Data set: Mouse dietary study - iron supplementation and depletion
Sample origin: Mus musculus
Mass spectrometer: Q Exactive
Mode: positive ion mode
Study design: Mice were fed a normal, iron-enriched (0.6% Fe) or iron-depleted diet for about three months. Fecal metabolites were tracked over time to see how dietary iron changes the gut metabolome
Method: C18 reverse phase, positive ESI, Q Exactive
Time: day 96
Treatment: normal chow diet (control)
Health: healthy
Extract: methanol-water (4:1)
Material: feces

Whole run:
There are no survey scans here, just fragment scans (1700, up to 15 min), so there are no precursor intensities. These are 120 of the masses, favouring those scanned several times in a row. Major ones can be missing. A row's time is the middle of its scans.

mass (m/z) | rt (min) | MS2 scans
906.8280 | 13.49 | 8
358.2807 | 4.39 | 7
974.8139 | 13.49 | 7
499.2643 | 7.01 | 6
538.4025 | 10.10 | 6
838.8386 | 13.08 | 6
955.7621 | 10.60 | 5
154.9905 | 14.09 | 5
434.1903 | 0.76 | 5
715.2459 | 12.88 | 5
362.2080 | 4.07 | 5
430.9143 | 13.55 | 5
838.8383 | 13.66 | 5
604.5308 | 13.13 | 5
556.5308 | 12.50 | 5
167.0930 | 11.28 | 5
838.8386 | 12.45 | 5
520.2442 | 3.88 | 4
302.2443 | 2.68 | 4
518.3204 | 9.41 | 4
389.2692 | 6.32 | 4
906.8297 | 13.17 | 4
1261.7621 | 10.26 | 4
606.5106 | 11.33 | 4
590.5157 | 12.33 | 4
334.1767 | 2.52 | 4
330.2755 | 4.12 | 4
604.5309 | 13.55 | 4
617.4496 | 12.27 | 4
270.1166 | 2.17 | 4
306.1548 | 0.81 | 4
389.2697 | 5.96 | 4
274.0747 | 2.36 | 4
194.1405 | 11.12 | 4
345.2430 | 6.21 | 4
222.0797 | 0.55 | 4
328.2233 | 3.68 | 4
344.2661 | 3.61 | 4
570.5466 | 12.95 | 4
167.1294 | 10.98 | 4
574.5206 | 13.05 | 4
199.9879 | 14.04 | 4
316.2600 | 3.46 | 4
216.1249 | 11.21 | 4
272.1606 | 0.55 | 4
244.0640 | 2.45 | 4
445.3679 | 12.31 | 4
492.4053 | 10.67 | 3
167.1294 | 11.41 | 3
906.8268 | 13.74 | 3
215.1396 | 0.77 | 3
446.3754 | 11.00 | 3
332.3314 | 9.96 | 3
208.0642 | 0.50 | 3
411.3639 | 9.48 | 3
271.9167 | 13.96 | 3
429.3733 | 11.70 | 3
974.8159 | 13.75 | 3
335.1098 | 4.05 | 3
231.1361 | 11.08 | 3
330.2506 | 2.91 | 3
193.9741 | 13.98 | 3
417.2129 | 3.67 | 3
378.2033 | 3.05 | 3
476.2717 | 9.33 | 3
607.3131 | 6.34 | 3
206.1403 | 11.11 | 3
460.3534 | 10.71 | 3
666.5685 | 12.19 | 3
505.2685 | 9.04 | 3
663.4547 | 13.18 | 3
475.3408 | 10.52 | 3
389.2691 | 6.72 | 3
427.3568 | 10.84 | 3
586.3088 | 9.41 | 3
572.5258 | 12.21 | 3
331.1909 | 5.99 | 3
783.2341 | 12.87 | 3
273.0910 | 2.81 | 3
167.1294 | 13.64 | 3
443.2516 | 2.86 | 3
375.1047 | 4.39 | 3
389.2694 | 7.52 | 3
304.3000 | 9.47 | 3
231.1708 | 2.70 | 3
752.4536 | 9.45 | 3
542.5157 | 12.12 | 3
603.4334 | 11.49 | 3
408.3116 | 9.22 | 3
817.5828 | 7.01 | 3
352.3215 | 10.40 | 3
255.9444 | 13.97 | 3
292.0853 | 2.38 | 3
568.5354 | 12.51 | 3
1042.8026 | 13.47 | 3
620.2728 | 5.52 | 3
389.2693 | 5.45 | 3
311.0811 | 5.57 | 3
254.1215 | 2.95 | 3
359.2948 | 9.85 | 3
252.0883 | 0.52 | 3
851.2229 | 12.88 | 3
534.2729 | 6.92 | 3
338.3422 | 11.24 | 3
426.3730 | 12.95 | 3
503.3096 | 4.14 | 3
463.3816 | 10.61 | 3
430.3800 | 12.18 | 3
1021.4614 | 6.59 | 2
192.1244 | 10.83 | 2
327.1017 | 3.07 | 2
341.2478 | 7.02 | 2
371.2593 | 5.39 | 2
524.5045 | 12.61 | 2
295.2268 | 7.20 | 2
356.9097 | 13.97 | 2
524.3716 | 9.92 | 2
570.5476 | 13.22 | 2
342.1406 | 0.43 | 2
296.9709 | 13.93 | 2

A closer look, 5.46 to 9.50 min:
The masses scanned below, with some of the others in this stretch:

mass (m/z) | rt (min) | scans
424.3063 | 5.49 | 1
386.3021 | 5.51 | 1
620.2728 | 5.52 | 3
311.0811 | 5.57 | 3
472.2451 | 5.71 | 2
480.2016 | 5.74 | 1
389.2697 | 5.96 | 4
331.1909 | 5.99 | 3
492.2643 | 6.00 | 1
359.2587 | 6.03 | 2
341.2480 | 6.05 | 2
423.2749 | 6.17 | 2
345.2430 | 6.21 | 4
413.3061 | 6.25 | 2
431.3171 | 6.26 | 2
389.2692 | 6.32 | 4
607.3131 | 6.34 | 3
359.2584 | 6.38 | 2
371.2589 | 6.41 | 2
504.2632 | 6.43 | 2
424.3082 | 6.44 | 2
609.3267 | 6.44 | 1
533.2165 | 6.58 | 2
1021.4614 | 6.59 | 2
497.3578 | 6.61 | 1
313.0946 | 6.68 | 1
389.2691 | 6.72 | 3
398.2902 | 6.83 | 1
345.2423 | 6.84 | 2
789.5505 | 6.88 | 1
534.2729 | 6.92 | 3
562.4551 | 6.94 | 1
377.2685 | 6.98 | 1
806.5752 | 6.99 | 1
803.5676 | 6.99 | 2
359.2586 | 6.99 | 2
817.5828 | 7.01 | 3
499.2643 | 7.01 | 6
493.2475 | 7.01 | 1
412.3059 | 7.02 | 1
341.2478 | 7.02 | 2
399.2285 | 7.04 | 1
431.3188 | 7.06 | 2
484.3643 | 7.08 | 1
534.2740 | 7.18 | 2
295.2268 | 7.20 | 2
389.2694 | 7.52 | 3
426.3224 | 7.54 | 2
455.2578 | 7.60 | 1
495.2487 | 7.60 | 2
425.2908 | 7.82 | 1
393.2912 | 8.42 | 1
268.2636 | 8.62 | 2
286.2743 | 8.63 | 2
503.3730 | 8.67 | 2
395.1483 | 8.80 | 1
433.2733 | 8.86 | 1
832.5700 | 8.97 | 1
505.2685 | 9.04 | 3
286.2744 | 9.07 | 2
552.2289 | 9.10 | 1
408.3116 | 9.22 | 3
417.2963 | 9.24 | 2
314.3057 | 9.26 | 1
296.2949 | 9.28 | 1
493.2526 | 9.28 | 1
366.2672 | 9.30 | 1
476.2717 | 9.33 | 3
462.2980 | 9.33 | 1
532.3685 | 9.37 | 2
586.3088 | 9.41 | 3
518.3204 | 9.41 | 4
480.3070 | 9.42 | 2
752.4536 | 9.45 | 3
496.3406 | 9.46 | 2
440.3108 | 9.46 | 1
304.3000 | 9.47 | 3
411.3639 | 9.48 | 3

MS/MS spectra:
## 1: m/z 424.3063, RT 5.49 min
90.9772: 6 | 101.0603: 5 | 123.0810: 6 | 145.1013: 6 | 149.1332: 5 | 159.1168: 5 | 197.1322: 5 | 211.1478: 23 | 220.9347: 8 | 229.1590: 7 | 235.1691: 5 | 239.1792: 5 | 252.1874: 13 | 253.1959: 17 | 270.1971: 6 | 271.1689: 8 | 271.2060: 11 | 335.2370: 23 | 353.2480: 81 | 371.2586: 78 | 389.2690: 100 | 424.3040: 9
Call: Neutral losses: H2O + NH3 to 389.2690. Assigned product ions: 389.2690 C24H37O4+, 353.2480 C24H33O2+. [M+NH4]+ of C24H38O5; best candidate, uncertain: 3-alpha-7-beta-12-keto, CC(CCC(=O)O)C1CCC2C3C(O)CC4CC(O)CCC4(C)C3CC(=O)C12C. Estimated probability 0.50. Likely class: Steroids and steroid derivatives.
Possible structures for C24H38O5 [M+NH4]+ (probability): 3-alpha-7-beta-12-keto, CC(CCC(=O)O)C1CCC2C3C(O)CC4CC(O)CCC4(C)C3CC(=O)C12C, p=0.50; CC(CCC(=O)O)C1CCC2C3CC(O)C4CC(O)CCC4(C)C3CC(=O)C12C, p=0.04; other, p=0.46

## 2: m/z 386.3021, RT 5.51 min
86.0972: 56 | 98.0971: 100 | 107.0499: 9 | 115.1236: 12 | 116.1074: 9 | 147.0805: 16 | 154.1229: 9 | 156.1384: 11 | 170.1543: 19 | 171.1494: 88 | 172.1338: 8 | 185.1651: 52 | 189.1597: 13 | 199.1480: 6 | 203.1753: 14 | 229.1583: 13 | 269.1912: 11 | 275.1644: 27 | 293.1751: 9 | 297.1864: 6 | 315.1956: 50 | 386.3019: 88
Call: Small ions: 154.1229 C9H16NO+, 116.1074 C6H14NO+, 115.1236 C6H15N2+, 98.0971 C6H12N+, 86.0972 C5H12N+. Commonly read as 86.0972 (leucine or isoleucine immonium), though other structures fit. Formula candidates: C20H40N3O4+, score 0.32. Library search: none.

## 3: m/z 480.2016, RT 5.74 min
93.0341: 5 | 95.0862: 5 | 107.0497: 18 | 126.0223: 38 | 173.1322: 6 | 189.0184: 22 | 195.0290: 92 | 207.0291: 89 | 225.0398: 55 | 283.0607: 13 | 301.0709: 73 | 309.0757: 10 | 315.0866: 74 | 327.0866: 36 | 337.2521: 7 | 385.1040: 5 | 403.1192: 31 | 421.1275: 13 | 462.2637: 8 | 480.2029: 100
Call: Neutral losses: C3H9N to 421.1275. Small ions: 107.0497 C7H7O+, 93.0341 C6H5O+. Formula candidates: C19H34N3O9S+, score 0.14. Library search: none.

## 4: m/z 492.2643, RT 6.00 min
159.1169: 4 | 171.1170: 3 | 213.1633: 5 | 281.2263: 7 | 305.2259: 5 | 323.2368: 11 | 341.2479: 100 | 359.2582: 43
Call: Likely formula C23H38O8S ([M+NH4]+, ion C23H42NO8S+).

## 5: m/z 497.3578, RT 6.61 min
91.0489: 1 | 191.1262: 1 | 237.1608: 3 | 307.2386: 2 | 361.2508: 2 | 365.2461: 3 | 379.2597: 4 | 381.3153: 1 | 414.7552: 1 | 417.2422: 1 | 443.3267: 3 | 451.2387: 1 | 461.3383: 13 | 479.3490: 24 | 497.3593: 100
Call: Neutral losses: H2O to 479.3490, 2 H2O to 461.3383, 3 H2O to 443.3267. Assigned ions: 479.3490 C27H47N2O5+, 461.3383 C27H45N2O4+. Ion formula probably C27H49N2O6+. Estimated probability 0.77.

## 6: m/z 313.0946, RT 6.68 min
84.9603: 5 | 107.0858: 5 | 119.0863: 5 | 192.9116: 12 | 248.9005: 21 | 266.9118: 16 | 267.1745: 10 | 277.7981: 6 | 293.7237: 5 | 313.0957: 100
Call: Small ions: 119.0863 C9H11+, 107.0858 C8H11+. Formula: undetermined. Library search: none.

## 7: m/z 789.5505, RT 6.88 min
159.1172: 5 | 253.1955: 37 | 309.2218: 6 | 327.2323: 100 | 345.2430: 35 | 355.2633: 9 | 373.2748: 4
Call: Ion formula probably C46H77O10+. This scan alone may not settle the call. Estimated probability 0.68.

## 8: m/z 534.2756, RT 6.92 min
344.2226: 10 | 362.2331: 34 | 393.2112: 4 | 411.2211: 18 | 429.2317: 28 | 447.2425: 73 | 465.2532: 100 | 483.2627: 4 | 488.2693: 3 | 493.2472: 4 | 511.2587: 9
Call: Formula: undetermined. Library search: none.

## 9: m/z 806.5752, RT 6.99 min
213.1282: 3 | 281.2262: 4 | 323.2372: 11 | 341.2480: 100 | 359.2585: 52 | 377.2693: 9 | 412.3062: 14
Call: [2M+NH4]+ of C23H38O5; a weak lead is Norcholic acid, CC(CC(=O)O)C1CCC2C3C(O)CC4CC(O)CCC4(C)C3CC(O)C12C or something close to it. This ion alone may not settle the call. Estimated probability 0.60.

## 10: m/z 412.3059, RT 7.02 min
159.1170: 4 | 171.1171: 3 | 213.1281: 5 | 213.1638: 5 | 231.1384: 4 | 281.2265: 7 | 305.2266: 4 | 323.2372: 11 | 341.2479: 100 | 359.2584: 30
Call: Comes out with scan 9, and together they fit one molecule, C23H38O5, as [2M+NH4]+ there and [M+NH4]+ here. Peaks explained: 359.2584 C23H35O3+, 341.2479 C23H33O2+. [M+NH4]+ of C23H38O5; best candidate, uncertain: Norcholic acid, CC(CC(=O)O)C1CCC2C3C(O)CC4CC(O)CCC4(C)C3CC(O)C12C. Estimated probability 0.53. Likely class: Steroids and steroid derivatives.
Possible structures for C23H38O5 [M+NH4]+ (probability): Norcholic acid, CC(CC(=O)O)C1CCC2C3C(O)CC4CC(O)CCC4(C)C3CC(O)C12C, p=0.53; CC(CCC(=O)O)C1CCC2C1C(O)CC1C2C(O)CC2CC(O)CCC21C, p=0.08; CC(CCC(=O)O)C1CCC2C3C(O)CC4CC(O)CCC4C3CC(O)C12C, p=0.05; Noravicholic acid, CC(CC(=O)O)C1C(O)CC2C3C(O)CC4CC(O)CCC4(C)C3CCC21C, p=0.04; CC(CCC(=O)O)C1C(O)CC2C1CCC1C2C(O)CC2CC(O)CCC21C, p=0.04; other, p=0.26

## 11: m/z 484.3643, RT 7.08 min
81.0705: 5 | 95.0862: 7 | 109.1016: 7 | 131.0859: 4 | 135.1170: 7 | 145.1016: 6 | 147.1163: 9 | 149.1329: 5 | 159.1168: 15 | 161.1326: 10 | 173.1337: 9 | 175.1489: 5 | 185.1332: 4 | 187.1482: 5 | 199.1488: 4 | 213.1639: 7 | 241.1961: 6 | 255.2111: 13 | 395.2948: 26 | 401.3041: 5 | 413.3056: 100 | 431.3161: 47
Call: Assigned ions: 431.3161 C27H43O4+, 413.3056 C27H41O3+, 395.2948 C27H39O2+, 159.1168 C12H15+. Likely formula C27H46O6 ([M+NH4]+, ion C27H50NO6+). Estimated probability 0.87.
Possible structures for C27H46O6 [M+NH4]+ (probability): CC(CCC(O)C(C)C(=O)O)C1CCC2C3C(O)CC4CC(O)CCC4(C)C3CC(O)C12C, p=0.24; CC(CCCC(CO)C(=O)O)C1CCC2C3C(O)CC4CC(O)CCC4(C)C3CC(O)C12C, p=0.13; CC(CC(O)CC(C)C1CCC2C3C(O)CC4CC(O)CCC4(C)C3CC(O)C12C)C(=O)O, p=0.04; CC(CCCC(C)C1CCC2C3C(O)CC4CC(O)C(O)CC4(C)C3CC(O)C12C)C(=O)O, p=0.03; other, p=0.56

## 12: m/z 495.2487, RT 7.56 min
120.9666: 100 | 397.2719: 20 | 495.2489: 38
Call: Neutral losses: H3PO4 to 397.2719. The ion is C24H41NaO7P+. This ion alone may not settle the call. Much of the strong signal is not assigned to this ion.

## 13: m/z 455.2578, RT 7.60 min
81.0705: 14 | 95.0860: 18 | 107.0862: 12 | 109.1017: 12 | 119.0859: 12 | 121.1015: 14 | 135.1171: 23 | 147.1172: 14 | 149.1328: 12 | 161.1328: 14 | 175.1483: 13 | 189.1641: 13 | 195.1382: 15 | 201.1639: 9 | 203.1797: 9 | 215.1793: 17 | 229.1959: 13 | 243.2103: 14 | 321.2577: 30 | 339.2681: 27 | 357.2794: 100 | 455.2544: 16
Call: Small ions: 147.1172 C11H15+, 135.1171 C10H15+, 121.1015 C9H13+, 95.0860 C7H11+, 81.0705 C6H9+. Formula: undetermined. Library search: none.

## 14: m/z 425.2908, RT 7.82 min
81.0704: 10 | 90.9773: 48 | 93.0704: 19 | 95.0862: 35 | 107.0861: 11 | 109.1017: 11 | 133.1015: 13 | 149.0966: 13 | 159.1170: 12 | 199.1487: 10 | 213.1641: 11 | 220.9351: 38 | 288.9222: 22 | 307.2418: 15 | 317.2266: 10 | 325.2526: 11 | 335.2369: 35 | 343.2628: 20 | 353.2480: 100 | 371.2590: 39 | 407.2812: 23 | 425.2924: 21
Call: Neutral losses: H2O to 407.2812, 3 H2O to 371.2590. Peaks explained: 371.2590 C24H35O3+, 353.2480 C24H33O2+, 95.0862 C7H11+. Likely CC(CCC(=O)O)C1CCC2C3C(O)C(O)C4CC(O)CCC4(C)C3CC(O)C12C or a close isomer (C24H40O6, [M+H]+). Estimated probability 0.83.
Possible structures for C24H40O6 [M+H]+ (probability): CC(CCC(=O)O)C1CCC2C3C(O)C(O)C4CC(O)CCC4(C)C3CC(O)C12C, p=0.20; 2b-Hydroxycholate, CC(CCC(=O)O)C1CCC2C3C(O)CC4CC(O)C(O)CC4(C)C3CC(O)C12C, p=0.08; CC(CCC(=O)O)C1CCC2C3C(O)C(O)C4CC(O)C(O)CC4(C)C3CCC12C, p=0.05; other, p=0.67

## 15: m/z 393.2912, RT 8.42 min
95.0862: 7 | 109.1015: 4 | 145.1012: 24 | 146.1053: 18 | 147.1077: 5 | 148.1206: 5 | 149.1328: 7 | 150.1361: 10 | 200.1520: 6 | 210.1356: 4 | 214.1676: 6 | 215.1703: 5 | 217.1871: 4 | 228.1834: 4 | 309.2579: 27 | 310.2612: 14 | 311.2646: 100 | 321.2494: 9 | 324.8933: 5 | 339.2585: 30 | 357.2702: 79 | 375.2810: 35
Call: Neutral losses: H2O to 375.2810, 2 H2O to 357.2702. Ion formula probably C24H39O4+. What was isolated is the M+2 isotope of that ion.

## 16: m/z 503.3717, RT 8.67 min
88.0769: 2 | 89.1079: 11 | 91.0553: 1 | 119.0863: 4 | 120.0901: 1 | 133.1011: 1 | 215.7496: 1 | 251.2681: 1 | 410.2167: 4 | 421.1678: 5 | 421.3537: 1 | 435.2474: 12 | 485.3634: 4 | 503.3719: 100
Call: Neutral losses: H2O to 485.3634. Small ions: 133.1011 C10H13+, 119.0863 C9H11+, 89.1079 C4H13N2+. Formula: undetermined. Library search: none.

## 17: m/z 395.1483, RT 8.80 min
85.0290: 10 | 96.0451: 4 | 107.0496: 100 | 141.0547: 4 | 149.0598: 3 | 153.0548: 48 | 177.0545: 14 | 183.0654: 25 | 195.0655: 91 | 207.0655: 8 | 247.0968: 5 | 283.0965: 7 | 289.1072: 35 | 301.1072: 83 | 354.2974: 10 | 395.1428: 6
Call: Assigned ions: 301.1072 C17H17O5+, 195.0655 C10H11O4+, 153.0548 C8H9O3+, 107.0496 C7H7O+. [M+H]+ of C23H22O6; best candidate, uncertain: COc1cc(O)c(Cc2ccccc2O)c(O)c1C(=O)CCc1ccc(O)cc1. Estimated probability 0.59.
Possible structures for C23H22O6 [M+H]+ (probability): COc1cc(O)c(Cc2ccccc2O)c(O)c1C(=O)CCc1ccc(O)cc1, p=0.59; other, p=0.41

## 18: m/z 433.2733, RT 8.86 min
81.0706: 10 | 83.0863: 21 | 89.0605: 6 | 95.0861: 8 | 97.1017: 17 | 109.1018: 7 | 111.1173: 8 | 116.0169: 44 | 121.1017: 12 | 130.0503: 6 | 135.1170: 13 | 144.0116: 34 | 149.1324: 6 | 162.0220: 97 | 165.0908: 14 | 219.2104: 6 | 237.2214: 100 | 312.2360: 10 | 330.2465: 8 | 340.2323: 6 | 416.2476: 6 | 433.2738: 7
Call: Peaks explained: 237.2214 C16H29O+, 162.0220 C5H8NO3S+, 144.0116 C5H6NO2S+, 116.0169 C4H6NOS+. Ion formula probably C21H41N2O5S+. Estimated probability 0.69.
Possible structures for C21H40N2O5S [M+H]+ (probability): CCCCCCCCCCCCCC(O)CC(=O)NC(CS)C(=O)NCC(=O)O (in silico), p=0.18; other, p=0.82

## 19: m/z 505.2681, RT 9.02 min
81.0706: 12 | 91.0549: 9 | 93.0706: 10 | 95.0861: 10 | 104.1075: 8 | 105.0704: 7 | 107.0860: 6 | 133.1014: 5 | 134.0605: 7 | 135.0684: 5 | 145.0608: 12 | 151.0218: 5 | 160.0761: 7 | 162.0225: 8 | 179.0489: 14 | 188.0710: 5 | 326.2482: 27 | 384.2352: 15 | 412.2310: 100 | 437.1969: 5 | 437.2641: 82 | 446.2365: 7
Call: Small ions: 145.0608 C5H9N2O3+, 95.0861 C7H11+, 93.0706 C7H9+, 91.0549 C7H7+, 81.0706 C6H9+. Formula: undetermined. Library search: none.

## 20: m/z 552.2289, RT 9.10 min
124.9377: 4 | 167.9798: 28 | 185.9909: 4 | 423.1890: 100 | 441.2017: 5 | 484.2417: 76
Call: Formula candidates: C20H40N3NaO11P+, score 0.14. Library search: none.

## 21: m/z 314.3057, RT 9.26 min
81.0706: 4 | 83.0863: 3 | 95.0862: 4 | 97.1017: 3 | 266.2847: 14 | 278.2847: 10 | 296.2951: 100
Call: Fragments: 296.2951 C19H38NO+, 278.2847 C19H36N+, 266.2847 C18H36N+, 95.0862 C7H11+, 81.0706 C6H9+. Likely formula C19H39NO2 ([M+H]+, ion C19H40NO2+). Estimated probability 0.97.

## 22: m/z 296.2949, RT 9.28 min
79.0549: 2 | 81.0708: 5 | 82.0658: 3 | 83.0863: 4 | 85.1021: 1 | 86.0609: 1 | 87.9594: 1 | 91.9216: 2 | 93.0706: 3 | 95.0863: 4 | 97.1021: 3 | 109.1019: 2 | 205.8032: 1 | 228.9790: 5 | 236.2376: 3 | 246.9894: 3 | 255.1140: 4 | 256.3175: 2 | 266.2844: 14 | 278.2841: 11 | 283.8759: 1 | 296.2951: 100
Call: Comes out with scan 21, and the two masses fit one molecule, C19H39NO2, as [M+H]+ there and [M+H-H2O]+ here. So this ion is probably C19H38NO+.

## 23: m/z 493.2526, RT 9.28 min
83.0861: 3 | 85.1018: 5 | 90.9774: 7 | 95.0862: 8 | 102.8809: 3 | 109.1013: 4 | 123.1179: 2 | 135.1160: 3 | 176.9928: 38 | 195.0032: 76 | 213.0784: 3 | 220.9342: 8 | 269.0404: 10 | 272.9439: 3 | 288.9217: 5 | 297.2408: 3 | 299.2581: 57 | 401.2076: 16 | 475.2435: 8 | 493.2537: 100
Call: Assigned product ions: 299.2581 C18H35O3+, 195.0032 C3H9NaO6P+, 176.9928 C3H7NaO5P+. [M+Na]+ of LPG 15:0, C21H43O9P. Estimated probability 0.92.

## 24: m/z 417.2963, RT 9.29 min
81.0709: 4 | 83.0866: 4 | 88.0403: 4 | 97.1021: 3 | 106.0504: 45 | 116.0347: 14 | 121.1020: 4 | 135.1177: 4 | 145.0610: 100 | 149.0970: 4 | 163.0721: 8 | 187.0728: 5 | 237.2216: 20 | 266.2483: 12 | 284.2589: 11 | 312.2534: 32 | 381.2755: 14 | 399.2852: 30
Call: Assigned product ions: 312.2534 C18H34NO3+, 145.0610 C5H9N2O3+, 106.0504 C3H8NO3+. Likely formula C21H40N2O6 ([M+H]+, ion C21H41N2O6+). Estimated probability 0.98.
Possible structures for C21H40N2O6 [M+H]+ (probability): CCCCCCCCCCCCCC(O)CC(=O)NCC(=O)NC(CO)C(=O)O (in silico), p=0.15; CC(C)CCCCCCCCCCC(O)CC(=O)NCC(=O)NC(CO)C(=O)O (in silico), p=0.06; other, p=0.79

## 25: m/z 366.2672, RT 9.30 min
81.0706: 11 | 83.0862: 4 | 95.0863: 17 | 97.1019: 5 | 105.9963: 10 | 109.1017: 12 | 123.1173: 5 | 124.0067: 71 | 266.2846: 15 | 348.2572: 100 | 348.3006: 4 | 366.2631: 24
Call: Likely formula C18H39NO4S ([M+H]+, ion C18H40NO4S+). Estimated probability 0.98. Likely class: Organic sulfonic acids and derivatives.
Possible structures for C18H39NO4S [M+H]+ (probability): 2-amino-3-hydroxy-octadecane-1-sulfonate, CCCCCCCCCCCCCCCC(O)C(N)CS(=O)(=O)O, p=0.49; other, p=0.51

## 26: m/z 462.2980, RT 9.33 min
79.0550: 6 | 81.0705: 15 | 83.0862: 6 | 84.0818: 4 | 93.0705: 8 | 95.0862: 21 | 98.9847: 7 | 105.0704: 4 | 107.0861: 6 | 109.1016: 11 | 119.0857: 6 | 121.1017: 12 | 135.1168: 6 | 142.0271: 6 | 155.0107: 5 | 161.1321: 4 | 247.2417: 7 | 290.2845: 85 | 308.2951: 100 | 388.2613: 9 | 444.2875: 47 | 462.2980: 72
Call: Neutral losses: H2O to 444.2875. Peaks explained: 444.2875 C23H43NO5P+, 308.2951 C20H38NO+, 290.2845 C20H36N+. Probably LPE O-18:3, C23H44NO6P, as [M+H]+. Estimated probability 0.83.

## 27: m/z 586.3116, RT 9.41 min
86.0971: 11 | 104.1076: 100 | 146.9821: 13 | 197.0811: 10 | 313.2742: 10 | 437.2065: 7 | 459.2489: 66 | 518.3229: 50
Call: Small ions: 104.1076 C5H14NO+, 86.0971 C5H12N+. Commonly read as 104.1076 (choline), though other structures fit. Formula candidates: C27H50NNaO9P+, score 0.23. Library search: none.

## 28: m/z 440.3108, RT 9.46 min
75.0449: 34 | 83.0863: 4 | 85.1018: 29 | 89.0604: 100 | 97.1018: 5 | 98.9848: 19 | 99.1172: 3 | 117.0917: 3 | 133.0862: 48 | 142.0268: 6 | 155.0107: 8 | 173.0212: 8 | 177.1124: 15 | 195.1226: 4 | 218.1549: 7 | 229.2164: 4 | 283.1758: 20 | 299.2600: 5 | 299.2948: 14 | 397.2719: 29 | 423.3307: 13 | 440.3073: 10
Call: Small ions: 133.0862 C6H13O3+, 89.0604 C4H9O2+, 85.1018 C6H13+, 75.0449 C3H7O2+. Commonly read as 133.0862 (polyethylene glycol unit), 89.0604 (polyethylene glycol unit), though other structures fit. Formula candidates: C23H42N3O5+, score 0.17. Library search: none.

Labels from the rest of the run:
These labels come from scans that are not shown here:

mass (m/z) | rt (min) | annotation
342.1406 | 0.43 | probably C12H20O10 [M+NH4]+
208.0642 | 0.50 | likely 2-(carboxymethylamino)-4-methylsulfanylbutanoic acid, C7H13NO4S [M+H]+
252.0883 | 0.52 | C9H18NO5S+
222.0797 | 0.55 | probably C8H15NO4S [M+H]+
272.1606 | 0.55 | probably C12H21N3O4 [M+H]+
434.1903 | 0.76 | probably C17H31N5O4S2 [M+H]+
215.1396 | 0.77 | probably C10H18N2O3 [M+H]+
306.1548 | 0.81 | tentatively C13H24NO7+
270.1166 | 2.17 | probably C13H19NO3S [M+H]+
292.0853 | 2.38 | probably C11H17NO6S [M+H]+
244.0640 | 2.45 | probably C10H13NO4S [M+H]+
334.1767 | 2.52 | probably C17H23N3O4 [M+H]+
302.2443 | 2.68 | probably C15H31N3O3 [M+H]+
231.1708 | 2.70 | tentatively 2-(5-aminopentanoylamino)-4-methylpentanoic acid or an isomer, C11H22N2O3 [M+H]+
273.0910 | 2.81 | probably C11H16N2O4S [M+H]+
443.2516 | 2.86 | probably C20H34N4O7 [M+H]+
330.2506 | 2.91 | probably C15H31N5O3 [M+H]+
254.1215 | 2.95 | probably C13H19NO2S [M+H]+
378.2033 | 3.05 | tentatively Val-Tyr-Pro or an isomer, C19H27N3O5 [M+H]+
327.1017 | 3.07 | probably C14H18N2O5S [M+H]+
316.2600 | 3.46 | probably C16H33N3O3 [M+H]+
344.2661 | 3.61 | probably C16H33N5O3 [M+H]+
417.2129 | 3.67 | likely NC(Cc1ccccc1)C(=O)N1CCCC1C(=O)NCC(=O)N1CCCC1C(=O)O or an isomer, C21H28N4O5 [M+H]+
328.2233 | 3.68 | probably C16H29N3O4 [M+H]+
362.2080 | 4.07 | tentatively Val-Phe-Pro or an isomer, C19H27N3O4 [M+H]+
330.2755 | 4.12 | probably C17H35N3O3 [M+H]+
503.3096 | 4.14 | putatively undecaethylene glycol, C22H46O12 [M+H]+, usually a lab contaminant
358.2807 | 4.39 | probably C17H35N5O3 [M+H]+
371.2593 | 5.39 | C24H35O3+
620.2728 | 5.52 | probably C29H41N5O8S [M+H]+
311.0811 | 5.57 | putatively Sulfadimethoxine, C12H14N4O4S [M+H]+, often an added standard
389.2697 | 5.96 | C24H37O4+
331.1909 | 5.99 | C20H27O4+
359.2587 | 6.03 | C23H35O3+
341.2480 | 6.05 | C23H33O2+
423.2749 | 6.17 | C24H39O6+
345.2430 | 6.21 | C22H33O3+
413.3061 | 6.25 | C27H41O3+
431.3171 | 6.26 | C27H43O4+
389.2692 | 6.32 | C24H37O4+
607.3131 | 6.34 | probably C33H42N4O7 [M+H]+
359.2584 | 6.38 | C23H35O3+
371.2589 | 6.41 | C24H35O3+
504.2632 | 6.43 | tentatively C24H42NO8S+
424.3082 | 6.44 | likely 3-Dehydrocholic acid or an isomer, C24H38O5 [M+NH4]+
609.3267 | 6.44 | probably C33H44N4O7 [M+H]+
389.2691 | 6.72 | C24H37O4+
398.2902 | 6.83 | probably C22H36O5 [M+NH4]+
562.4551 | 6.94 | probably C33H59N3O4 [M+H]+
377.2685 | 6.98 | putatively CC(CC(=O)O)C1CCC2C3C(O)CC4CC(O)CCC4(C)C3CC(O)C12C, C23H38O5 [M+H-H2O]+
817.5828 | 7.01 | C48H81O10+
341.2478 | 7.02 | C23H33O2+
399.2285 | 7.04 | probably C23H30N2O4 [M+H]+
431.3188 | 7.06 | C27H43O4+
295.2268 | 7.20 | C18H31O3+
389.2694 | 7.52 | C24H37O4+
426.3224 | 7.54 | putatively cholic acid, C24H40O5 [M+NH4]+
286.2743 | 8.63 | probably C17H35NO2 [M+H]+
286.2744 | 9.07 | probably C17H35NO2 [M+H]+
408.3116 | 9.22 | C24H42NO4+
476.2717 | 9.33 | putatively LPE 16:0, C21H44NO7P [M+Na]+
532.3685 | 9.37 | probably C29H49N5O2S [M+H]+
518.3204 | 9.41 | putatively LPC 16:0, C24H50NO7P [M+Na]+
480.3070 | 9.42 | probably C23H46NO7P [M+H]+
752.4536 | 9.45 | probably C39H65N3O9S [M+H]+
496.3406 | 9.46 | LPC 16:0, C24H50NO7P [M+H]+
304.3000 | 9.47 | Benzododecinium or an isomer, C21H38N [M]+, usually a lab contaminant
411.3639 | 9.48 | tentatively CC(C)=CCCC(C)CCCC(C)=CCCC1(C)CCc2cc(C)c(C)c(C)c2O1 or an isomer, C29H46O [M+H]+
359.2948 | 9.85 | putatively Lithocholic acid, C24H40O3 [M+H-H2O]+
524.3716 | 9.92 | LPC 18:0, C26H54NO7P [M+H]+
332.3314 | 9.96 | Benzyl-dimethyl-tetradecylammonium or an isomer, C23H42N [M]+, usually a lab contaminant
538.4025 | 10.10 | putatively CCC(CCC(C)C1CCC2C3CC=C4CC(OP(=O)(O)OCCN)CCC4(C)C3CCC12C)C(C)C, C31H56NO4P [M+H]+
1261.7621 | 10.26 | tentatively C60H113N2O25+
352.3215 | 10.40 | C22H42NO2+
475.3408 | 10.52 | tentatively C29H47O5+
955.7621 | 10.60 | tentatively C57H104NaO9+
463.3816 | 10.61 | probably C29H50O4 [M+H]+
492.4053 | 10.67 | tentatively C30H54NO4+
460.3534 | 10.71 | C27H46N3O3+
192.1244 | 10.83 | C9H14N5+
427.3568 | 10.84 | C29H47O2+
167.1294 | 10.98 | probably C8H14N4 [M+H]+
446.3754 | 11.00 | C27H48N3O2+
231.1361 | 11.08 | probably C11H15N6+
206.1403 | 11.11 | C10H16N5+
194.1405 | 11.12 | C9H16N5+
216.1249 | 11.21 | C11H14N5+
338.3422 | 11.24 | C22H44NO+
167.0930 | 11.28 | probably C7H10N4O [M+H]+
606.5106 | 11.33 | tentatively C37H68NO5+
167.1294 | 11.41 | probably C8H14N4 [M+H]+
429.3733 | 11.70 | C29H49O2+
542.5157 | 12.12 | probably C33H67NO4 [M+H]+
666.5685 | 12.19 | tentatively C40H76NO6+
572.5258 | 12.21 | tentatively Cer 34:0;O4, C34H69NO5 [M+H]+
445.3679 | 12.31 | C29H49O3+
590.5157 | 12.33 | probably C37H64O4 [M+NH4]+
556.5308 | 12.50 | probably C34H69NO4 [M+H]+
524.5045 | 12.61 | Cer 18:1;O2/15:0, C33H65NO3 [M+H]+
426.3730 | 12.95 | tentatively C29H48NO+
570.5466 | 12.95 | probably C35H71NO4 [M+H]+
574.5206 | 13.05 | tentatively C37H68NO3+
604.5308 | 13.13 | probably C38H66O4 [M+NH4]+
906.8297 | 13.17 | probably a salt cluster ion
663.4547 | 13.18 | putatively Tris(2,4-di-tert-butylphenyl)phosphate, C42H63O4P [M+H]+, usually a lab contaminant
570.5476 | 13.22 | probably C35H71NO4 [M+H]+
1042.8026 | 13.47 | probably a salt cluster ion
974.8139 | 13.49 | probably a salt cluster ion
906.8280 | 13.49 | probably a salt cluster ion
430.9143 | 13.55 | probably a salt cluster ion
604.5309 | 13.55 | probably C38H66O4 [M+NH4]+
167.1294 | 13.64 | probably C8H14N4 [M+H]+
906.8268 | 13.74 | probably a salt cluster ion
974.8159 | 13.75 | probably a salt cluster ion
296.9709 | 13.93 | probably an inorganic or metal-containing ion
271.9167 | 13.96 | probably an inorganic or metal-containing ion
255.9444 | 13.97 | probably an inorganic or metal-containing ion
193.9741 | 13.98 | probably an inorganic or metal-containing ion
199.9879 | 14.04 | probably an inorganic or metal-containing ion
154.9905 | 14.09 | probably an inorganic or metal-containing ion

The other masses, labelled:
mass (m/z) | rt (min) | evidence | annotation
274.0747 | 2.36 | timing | probably [M+H-H2O]+ of the molecule that gives 292.0853 (C11H17NO6S)
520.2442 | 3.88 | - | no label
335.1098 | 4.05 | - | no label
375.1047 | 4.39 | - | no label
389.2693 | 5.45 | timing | probably [M+H-H2O]+ of the molecule that gives 424.3063 (tentatively 3-alpha-7-beta-12-keto)
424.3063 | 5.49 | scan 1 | tentatively 3-alpha-7-beta-12-keto, C24H38O5 [M+NH4]+
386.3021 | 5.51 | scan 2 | no label
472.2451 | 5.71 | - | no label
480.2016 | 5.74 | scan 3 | no label
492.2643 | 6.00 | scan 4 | probably C23H38O8S [M+NH4]+
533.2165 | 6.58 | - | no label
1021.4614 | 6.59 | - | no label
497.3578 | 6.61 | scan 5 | tentatively C27H49N2O6+
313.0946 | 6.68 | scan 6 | no label
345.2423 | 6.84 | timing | probably [M+H-2H2O]+ of the molecule that gives 398.2902 (C22H36O5)
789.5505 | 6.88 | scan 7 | tentatively C46H77O10+
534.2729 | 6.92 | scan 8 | no label
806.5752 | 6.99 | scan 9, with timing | tentatively Norcholic acid or an isomer, C23H38O5 [2M+NH4]+, though it may just be [2M+NH4]+ of the molecule that gives 377.2685 (C23H38O5)
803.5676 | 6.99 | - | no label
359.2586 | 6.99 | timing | probably [M+H-2H2O]+ of the molecule that gives 377.2685 (C23H38O5)
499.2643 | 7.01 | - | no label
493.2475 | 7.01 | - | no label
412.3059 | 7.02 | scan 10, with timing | tentatively Norcholic acid, C23H38O5 [M+NH4]+, though it may just be [M+NH4]+ of the molecule that gives 377.2685 (C23H38O5)
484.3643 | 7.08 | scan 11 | probably C27H46O6 [M+NH4]+
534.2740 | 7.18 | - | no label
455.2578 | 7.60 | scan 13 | no label
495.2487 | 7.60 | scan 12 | probably C24H41NaO7P+ (the spectrum may be mixed)
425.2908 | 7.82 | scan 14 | likely CC(CCC(=O)O)C1CCC2C3C(O)C(O)C4CC(O)CCC4(C)C3CC(O)C12C or an isomer, C24H40O6 [M+H]+
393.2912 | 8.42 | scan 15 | perhaps an isotope peak of C24H39O4+
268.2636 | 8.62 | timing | probably [M+H-H2O]+ of the molecule that gives 286.2743 (C17H35NO2)
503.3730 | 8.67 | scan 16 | no label
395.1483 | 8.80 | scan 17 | tentatively COc1cc(O)c(Cc2ccccc2O)c(O)c1C(=O)CCc1ccc(O)cc1, C23H22O6 [M+H]+
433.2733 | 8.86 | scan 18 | tentatively C21H41N2O5S+
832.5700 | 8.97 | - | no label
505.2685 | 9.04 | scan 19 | no label
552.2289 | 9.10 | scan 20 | no label
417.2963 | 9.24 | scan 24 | probably C21H40N2O6 [M+H]+
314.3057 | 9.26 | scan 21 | probably C19H39NO2 [M+H]+
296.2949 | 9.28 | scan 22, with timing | probably [M+H-H2O]+ of the molecule that gives 314.3057 (C19H39NO2)
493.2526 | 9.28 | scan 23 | LPG 15:0, C21H43O9P [M+Na]+
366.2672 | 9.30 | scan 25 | probably C18H39NO4S [M+H]+
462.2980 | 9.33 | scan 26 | likely LPE O-18:3, C23H44NO6P [M+H]+
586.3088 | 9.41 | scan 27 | no label
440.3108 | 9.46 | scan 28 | no label
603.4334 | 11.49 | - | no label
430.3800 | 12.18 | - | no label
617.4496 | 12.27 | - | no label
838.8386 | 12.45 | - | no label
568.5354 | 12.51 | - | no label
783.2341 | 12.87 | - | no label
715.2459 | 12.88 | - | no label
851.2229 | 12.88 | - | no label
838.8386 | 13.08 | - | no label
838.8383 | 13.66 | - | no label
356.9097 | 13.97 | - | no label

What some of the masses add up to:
- At 2.38 min, 2 masses probably come from one molecule, C11H17NO6S: 292.0853 [M+H]+ and 274.0747 [M+H-H2O]+.
- At 5.49 min, 2 masses probably come from one molecule, tentatively 3-alpha-7-beta-12-keto (C24H38O5): 424.3063 [M+NH4]+ and 389.2693 [M+H-H2O]+.
- At 6.83 min, 2 masses probably come from one molecule, C22H36O5: 398.2902 [M+NH4]+ and 345.2423 [M+H-2H2O]+.
- At 6.98 min, 2 masses probably come from one molecule, putatively CC(CC(=O)O)C1CCC2C3C(O)CC4CC(O)CCC4(C)C3CC(O)C12C (C23H38O5): 377.2685 [M+H-H2O]+ and 359.2586 [M+H-2H2O]+.
- At 8.63 min, 2 masses probably come from one molecule, C17H35NO2: 286.2743 [M+H]+ and 268.2636 [M+H-H2O]+.
- At 9.26 min, 2 masses probably come from one molecule, C19H39NO2: 314.3057 [M+H]+ and 296.2949 [M+H-H2O]+.